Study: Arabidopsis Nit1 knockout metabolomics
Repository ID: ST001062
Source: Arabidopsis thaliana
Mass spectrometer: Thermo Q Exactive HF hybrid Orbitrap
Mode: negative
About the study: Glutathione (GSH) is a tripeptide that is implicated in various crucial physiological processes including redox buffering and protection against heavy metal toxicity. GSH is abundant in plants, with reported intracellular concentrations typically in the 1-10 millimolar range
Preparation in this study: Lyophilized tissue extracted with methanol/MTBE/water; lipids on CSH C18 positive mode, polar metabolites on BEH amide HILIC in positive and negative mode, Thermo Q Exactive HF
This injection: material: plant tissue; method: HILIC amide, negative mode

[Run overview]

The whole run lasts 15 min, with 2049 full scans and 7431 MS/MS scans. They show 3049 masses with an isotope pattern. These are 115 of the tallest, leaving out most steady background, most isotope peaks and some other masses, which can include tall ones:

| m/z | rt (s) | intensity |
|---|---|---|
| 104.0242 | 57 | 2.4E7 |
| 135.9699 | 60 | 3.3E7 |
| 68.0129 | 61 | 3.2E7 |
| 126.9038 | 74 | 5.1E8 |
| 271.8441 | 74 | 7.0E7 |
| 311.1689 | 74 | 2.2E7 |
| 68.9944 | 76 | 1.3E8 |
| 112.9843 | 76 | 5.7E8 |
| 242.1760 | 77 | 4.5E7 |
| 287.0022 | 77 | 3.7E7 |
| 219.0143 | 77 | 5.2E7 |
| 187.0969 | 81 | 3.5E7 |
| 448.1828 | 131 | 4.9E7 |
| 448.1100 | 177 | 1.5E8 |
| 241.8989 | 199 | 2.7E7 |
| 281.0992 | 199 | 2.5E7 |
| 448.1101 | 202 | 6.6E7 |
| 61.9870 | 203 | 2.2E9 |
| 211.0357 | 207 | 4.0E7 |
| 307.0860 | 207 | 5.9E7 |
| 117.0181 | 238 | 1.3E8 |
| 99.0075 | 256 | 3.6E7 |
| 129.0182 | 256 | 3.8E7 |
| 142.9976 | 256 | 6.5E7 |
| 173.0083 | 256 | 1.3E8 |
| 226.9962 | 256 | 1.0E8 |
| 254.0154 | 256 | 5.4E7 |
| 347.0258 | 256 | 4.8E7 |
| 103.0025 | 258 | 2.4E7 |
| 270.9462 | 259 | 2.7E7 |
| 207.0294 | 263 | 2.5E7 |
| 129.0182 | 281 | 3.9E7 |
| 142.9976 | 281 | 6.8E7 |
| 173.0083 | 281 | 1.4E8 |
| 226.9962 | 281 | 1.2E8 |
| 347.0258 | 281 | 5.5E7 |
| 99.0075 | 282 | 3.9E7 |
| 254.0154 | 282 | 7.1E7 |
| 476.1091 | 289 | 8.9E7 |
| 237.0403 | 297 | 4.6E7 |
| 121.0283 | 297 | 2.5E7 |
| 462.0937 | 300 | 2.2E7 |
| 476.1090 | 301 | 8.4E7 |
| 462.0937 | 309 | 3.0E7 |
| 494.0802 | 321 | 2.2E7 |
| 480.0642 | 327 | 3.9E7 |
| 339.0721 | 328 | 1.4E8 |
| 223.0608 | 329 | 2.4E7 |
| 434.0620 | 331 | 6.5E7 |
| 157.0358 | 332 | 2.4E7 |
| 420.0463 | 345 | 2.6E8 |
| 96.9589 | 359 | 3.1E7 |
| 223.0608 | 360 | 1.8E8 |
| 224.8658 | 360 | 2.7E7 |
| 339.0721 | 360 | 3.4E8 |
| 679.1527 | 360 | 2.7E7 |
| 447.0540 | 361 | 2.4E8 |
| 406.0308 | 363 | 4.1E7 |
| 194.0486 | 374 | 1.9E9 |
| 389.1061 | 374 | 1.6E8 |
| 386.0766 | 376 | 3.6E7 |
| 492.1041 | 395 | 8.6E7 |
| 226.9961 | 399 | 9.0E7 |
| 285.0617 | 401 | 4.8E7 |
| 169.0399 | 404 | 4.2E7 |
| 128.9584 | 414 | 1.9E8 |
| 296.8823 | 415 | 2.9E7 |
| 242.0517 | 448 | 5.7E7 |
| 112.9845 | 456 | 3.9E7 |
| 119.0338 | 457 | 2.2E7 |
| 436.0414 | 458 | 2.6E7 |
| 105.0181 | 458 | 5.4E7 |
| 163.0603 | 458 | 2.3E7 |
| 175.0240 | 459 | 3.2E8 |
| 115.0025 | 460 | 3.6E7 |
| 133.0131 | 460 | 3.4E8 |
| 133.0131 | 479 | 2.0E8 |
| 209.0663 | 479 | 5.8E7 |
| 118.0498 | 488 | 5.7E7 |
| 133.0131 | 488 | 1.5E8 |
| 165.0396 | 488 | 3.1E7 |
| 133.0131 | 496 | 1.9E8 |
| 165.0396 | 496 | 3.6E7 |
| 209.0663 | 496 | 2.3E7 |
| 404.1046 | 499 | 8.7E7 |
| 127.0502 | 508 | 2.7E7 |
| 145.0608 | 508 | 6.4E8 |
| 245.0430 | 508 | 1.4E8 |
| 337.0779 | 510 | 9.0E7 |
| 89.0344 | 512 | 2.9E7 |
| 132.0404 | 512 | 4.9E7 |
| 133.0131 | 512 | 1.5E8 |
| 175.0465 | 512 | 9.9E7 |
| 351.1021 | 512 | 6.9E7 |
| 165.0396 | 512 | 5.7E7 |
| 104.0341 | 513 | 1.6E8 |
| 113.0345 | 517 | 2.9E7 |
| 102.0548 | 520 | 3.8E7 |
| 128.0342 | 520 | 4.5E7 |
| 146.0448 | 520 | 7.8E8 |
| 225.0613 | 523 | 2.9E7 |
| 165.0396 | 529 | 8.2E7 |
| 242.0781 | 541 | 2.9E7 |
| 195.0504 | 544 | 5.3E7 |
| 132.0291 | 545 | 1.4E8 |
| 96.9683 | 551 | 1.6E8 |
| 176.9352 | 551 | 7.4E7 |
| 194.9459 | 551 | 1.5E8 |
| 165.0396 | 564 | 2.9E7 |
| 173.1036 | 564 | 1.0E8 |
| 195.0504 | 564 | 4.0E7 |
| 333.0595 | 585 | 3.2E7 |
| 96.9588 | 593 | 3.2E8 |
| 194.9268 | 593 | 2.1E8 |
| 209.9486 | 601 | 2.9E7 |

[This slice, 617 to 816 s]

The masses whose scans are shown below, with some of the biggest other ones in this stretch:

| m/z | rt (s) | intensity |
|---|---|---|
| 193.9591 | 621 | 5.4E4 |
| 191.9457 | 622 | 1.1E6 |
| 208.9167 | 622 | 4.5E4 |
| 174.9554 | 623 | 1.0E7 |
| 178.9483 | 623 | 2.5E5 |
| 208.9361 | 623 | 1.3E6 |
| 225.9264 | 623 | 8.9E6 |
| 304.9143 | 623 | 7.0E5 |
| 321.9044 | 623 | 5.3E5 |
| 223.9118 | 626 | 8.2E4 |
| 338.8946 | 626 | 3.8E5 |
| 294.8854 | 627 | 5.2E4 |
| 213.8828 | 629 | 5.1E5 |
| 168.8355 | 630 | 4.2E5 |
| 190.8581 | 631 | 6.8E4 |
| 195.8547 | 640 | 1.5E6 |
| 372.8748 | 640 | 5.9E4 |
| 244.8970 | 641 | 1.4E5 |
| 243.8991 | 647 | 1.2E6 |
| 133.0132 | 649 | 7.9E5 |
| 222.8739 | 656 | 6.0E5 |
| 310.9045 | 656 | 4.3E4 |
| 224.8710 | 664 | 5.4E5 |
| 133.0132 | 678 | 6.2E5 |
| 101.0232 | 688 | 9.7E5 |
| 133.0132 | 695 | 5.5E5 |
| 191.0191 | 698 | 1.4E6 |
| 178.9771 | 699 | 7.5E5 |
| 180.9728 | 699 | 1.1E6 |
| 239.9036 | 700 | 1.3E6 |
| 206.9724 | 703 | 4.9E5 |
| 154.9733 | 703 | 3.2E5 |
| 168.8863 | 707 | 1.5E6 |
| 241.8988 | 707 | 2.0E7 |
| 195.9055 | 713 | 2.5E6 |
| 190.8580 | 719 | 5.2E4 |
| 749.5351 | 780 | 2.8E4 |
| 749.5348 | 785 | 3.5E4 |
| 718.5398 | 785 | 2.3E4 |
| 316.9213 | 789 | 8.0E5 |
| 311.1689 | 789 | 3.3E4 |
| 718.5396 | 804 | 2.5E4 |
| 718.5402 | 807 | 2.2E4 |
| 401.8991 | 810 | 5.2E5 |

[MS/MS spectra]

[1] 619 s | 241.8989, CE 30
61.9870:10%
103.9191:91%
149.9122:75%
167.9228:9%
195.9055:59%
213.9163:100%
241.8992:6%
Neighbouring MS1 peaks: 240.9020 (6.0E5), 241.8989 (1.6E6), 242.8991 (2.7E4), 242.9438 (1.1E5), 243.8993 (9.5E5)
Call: Likely inorganic or metal-containing ion.

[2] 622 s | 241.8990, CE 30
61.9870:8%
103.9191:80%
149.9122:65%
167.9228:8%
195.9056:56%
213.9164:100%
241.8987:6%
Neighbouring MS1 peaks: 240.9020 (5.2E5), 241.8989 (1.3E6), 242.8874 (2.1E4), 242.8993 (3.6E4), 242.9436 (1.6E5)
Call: Likely inorganic or metal-containing ion.

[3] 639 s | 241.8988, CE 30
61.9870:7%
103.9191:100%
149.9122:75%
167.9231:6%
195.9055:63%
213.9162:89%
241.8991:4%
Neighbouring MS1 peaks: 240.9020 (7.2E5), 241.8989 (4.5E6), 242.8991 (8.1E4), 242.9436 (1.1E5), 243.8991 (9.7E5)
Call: Likely inorganic or metal-containing ion.

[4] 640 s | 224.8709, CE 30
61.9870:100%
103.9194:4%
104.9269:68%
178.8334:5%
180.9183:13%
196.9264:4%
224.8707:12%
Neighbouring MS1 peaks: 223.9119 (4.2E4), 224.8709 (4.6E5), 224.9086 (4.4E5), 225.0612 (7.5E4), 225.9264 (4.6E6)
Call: Likely inorganic or metal-containing ion. The spectrum may be mixed.

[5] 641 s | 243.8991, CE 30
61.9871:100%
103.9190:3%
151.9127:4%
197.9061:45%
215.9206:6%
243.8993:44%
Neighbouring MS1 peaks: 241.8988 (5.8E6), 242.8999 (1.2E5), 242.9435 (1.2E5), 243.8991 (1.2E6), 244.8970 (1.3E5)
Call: Likely inorganic or metal-containing ion. A better scan would help confirm this.

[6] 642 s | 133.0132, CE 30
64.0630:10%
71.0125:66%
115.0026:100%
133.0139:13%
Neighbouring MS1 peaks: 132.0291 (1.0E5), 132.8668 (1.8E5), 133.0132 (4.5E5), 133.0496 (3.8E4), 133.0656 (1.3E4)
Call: Tentative composition C4H5O5-.
Peak assignments: 71.0125 = C3H3O2- (loss of CH2O3); 115.0026 = C4H3O4- (loss of H2O); 133.0139 = C4H5O5- precursor

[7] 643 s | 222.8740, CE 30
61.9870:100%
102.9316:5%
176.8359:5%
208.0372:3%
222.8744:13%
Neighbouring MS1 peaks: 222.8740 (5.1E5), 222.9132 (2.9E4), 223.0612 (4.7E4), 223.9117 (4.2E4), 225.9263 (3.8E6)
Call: Likely inorganic or metal-containing ion.

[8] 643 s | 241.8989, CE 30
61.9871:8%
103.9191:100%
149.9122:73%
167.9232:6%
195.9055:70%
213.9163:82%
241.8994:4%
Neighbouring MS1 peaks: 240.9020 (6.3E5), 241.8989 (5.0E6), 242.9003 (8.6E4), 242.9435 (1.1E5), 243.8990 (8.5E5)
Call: Likely inorganic or metal-containing ion.

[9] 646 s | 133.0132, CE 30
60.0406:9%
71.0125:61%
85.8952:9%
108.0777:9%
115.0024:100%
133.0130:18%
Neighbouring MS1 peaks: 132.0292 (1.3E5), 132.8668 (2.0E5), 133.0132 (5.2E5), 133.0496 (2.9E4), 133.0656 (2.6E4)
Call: Tentative composition C4H5O5-. A better scan would help confirm this.
Peak assignments: 71.0125 = C3H3O2- (loss of CH2O3); 115.0024 = C4H3O4- (loss of H2O); 133.0130 = C4H5O5- precursor

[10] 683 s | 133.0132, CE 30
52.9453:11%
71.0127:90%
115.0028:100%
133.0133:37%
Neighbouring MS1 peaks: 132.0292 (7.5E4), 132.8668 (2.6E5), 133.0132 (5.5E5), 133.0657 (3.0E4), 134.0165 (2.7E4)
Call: Composition C4H5O5-; not identified further.
Peak assignments: 71.0127 = C3H3O2- (loss of CH2O3); 115.0028 = C4H3O4- (loss of H2O); 133.0133 = C4H5O5- precursor

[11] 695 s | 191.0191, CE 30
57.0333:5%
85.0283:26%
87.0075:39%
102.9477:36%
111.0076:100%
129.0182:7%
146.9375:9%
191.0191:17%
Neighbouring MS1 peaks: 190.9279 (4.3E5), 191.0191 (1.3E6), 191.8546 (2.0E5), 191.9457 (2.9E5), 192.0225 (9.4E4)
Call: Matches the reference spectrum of Citric acid. Formula C6H8O7, ion [M-H]-, structure O=C(O)CC(O)(CC(=O)O)C(=O)O.
Peak assignments: 57.0333 = C3H5O- (loss of C3H2O6); 85.0283 = C4H5O2- (loss of C2H2O5); 87.0075 = C3H3O3- (loss of C3H4O4); 111.0076 = C5H3O3- (loss of CH4O4); 129.0182 = C5H5O4- (loss of CH2O3); 191.0191 = C6H7O7- precursor

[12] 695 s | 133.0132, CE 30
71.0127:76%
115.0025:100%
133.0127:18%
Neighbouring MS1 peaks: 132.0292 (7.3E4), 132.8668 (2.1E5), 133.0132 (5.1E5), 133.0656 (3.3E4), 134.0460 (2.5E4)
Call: Composition C4H5O5-; not identified further.
Peak assignments: 71.0127 = C3H3O2- (loss of CH2O3); 115.0025 = C4H3O4- (loss of H2O); 133.0127 = C4H5O5- precursor

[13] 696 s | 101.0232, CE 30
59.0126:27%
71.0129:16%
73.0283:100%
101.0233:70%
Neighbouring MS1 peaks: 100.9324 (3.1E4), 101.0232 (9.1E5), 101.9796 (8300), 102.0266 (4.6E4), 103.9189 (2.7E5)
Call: Composition C4H5O3-; not identified further.
Peak assignments: 59.0126 = C2H3O2- (loss of C2H2O); 71.0129 = C3H3O2- (loss of CH2O); 73.0283 = C3H5O2- (loss of CO); 101.0233 = C4H5O3- precursor

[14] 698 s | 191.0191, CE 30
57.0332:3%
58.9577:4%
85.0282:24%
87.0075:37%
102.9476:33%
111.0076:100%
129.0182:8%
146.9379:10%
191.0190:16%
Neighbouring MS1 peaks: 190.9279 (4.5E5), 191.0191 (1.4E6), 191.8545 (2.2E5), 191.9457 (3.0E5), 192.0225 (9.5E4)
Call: C6H8O7, seen as [M-H]-. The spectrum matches Citric acid, OC(=O)CC(O)(CC(=O)O)C(=O)O (MSI level 2). Class: Carboxylic acids and derivatives.
Peak assignments: 57.0332 = C3H5O- (loss of C3H2O6); 85.0282 = C4H5O2- (loss of C2H2O5); 87.0075 = C3H3O3- (loss of C3H4O4); 111.0076 = C5H3O3- (loss of CH4O4); 129.0182 = C5H5O4- (loss of CH2O3); 191.0190 = C6H7O7- precursor

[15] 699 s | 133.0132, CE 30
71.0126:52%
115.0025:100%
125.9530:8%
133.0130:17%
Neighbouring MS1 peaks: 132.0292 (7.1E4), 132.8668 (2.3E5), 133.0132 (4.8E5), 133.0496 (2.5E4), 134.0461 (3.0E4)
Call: Composition C4H5O5-; not identified further.
Peak assignments: 71.0126 = C3H3O2- (loss of CH2O3); 115.0025 = C4H3O4- (loss of H2O); 133.0130 = C4H5O5- precursor

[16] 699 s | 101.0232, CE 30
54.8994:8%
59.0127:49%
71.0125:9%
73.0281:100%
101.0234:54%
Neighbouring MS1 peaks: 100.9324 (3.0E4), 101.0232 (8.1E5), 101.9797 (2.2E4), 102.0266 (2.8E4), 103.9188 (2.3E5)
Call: Composition C4H5O3-; not identified further.
Peak assignments: 59.0127 = C2H3O2- (loss of C2H2O); 71.0125 = C3H3O2- (loss of CH2O); 73.0281 = C3H5O2- (loss of CO); 101.0234 = C4H5O3- precursor

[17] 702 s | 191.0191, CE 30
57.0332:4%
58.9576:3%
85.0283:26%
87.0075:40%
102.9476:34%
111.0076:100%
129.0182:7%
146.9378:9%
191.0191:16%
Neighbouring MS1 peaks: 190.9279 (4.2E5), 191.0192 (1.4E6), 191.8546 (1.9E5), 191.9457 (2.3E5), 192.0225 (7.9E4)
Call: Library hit: Citric acid; C6H8O7; [M-H]-; O=C(O)CC(O)(CC(=O)O)C(=O)O.
Peak assignments: 57.0332 = C3H5O- (loss of C3H2O6); 85.0283 = C4H5O2- (loss of C2H2O5); 87.0075 = C3H3O3- (loss of C3H4O4); 111.0076 = C5H3O3- (loss of CH4O4); 129.0182 = C5H5O4- (loss of CH2O3); 191.0191 = C6H7O7- precursor

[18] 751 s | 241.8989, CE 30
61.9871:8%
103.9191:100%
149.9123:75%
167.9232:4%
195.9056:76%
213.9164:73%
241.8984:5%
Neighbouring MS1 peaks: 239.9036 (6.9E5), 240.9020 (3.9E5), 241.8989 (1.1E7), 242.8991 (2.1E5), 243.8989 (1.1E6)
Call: Likely inorganic or metal-containing ion.

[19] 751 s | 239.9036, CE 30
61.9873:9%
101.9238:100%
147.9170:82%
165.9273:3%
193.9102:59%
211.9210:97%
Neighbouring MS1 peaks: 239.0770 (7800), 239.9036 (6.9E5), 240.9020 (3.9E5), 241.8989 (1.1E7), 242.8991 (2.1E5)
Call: Likely inorganic or metal-containing ion.

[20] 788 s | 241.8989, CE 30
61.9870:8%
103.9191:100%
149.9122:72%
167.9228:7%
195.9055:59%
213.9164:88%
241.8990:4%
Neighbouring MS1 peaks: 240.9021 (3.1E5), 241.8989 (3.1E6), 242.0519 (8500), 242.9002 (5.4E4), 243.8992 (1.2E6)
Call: Likely inorganic or metal-containing ion.

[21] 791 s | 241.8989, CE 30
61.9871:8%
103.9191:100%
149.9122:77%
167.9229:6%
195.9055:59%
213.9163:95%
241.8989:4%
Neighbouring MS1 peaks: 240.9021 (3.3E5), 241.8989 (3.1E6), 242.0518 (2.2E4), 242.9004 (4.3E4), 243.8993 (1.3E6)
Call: Likely inorganic or metal-containing ion.

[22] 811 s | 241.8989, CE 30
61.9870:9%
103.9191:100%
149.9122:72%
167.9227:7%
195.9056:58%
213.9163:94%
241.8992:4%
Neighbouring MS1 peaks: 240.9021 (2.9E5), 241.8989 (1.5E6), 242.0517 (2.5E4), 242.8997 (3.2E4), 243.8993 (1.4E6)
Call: Likely inorganic or metal-containing ion.

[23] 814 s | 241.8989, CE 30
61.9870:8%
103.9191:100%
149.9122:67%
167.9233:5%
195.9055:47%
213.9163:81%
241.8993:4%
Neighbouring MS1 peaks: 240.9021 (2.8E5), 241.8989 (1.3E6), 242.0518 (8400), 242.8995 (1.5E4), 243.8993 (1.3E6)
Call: Likely inorganic or metal-containing ion.

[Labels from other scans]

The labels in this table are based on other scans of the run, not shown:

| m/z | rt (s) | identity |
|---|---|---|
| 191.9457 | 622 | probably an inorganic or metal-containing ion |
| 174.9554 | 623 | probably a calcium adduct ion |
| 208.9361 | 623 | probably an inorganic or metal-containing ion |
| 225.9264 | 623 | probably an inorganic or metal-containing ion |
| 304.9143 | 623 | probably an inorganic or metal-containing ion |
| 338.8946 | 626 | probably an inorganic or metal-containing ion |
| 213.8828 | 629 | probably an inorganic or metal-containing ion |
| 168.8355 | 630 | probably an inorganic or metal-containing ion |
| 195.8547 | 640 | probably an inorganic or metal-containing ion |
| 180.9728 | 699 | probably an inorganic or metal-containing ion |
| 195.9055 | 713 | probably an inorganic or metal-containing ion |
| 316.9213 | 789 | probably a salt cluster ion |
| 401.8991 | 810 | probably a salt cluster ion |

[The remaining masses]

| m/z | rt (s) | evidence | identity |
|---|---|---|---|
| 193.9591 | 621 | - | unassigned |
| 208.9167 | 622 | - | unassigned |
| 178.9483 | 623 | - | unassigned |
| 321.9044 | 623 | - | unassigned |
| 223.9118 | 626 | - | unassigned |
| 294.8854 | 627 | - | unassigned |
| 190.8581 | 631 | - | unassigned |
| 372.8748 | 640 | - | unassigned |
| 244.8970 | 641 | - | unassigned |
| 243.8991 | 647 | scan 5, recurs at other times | probably an inorganic or metal-containing ion (perhaps background, or a peak's tail) |
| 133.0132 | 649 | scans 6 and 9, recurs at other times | tentatively C4H5O5- (perhaps background, or a peak's tail) |
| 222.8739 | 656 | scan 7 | probably an inorganic or metal-containing ion |
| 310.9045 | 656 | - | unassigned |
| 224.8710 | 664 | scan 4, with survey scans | probably an isotope peak of 222.8739 |
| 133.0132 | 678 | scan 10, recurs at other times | C4H5O5- (perhaps background, or a peak's tail) |
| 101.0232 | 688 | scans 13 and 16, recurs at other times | C4H5O3- (perhaps background, or a peak's tail) |
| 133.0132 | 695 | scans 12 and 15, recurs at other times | C4H5O5- (perhaps background, or a peak's tail) |
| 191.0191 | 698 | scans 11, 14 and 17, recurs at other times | putatively Citric acid, C6H8O7 [M-H]- (perhaps background, or a peak's tail) |
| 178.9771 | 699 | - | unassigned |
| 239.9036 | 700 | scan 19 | probably an inorganic or metal-containing ion |
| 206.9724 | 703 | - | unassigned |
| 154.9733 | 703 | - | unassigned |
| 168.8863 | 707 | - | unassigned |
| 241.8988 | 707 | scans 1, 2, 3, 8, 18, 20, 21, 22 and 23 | probably an inorganic or metal-containing ion |
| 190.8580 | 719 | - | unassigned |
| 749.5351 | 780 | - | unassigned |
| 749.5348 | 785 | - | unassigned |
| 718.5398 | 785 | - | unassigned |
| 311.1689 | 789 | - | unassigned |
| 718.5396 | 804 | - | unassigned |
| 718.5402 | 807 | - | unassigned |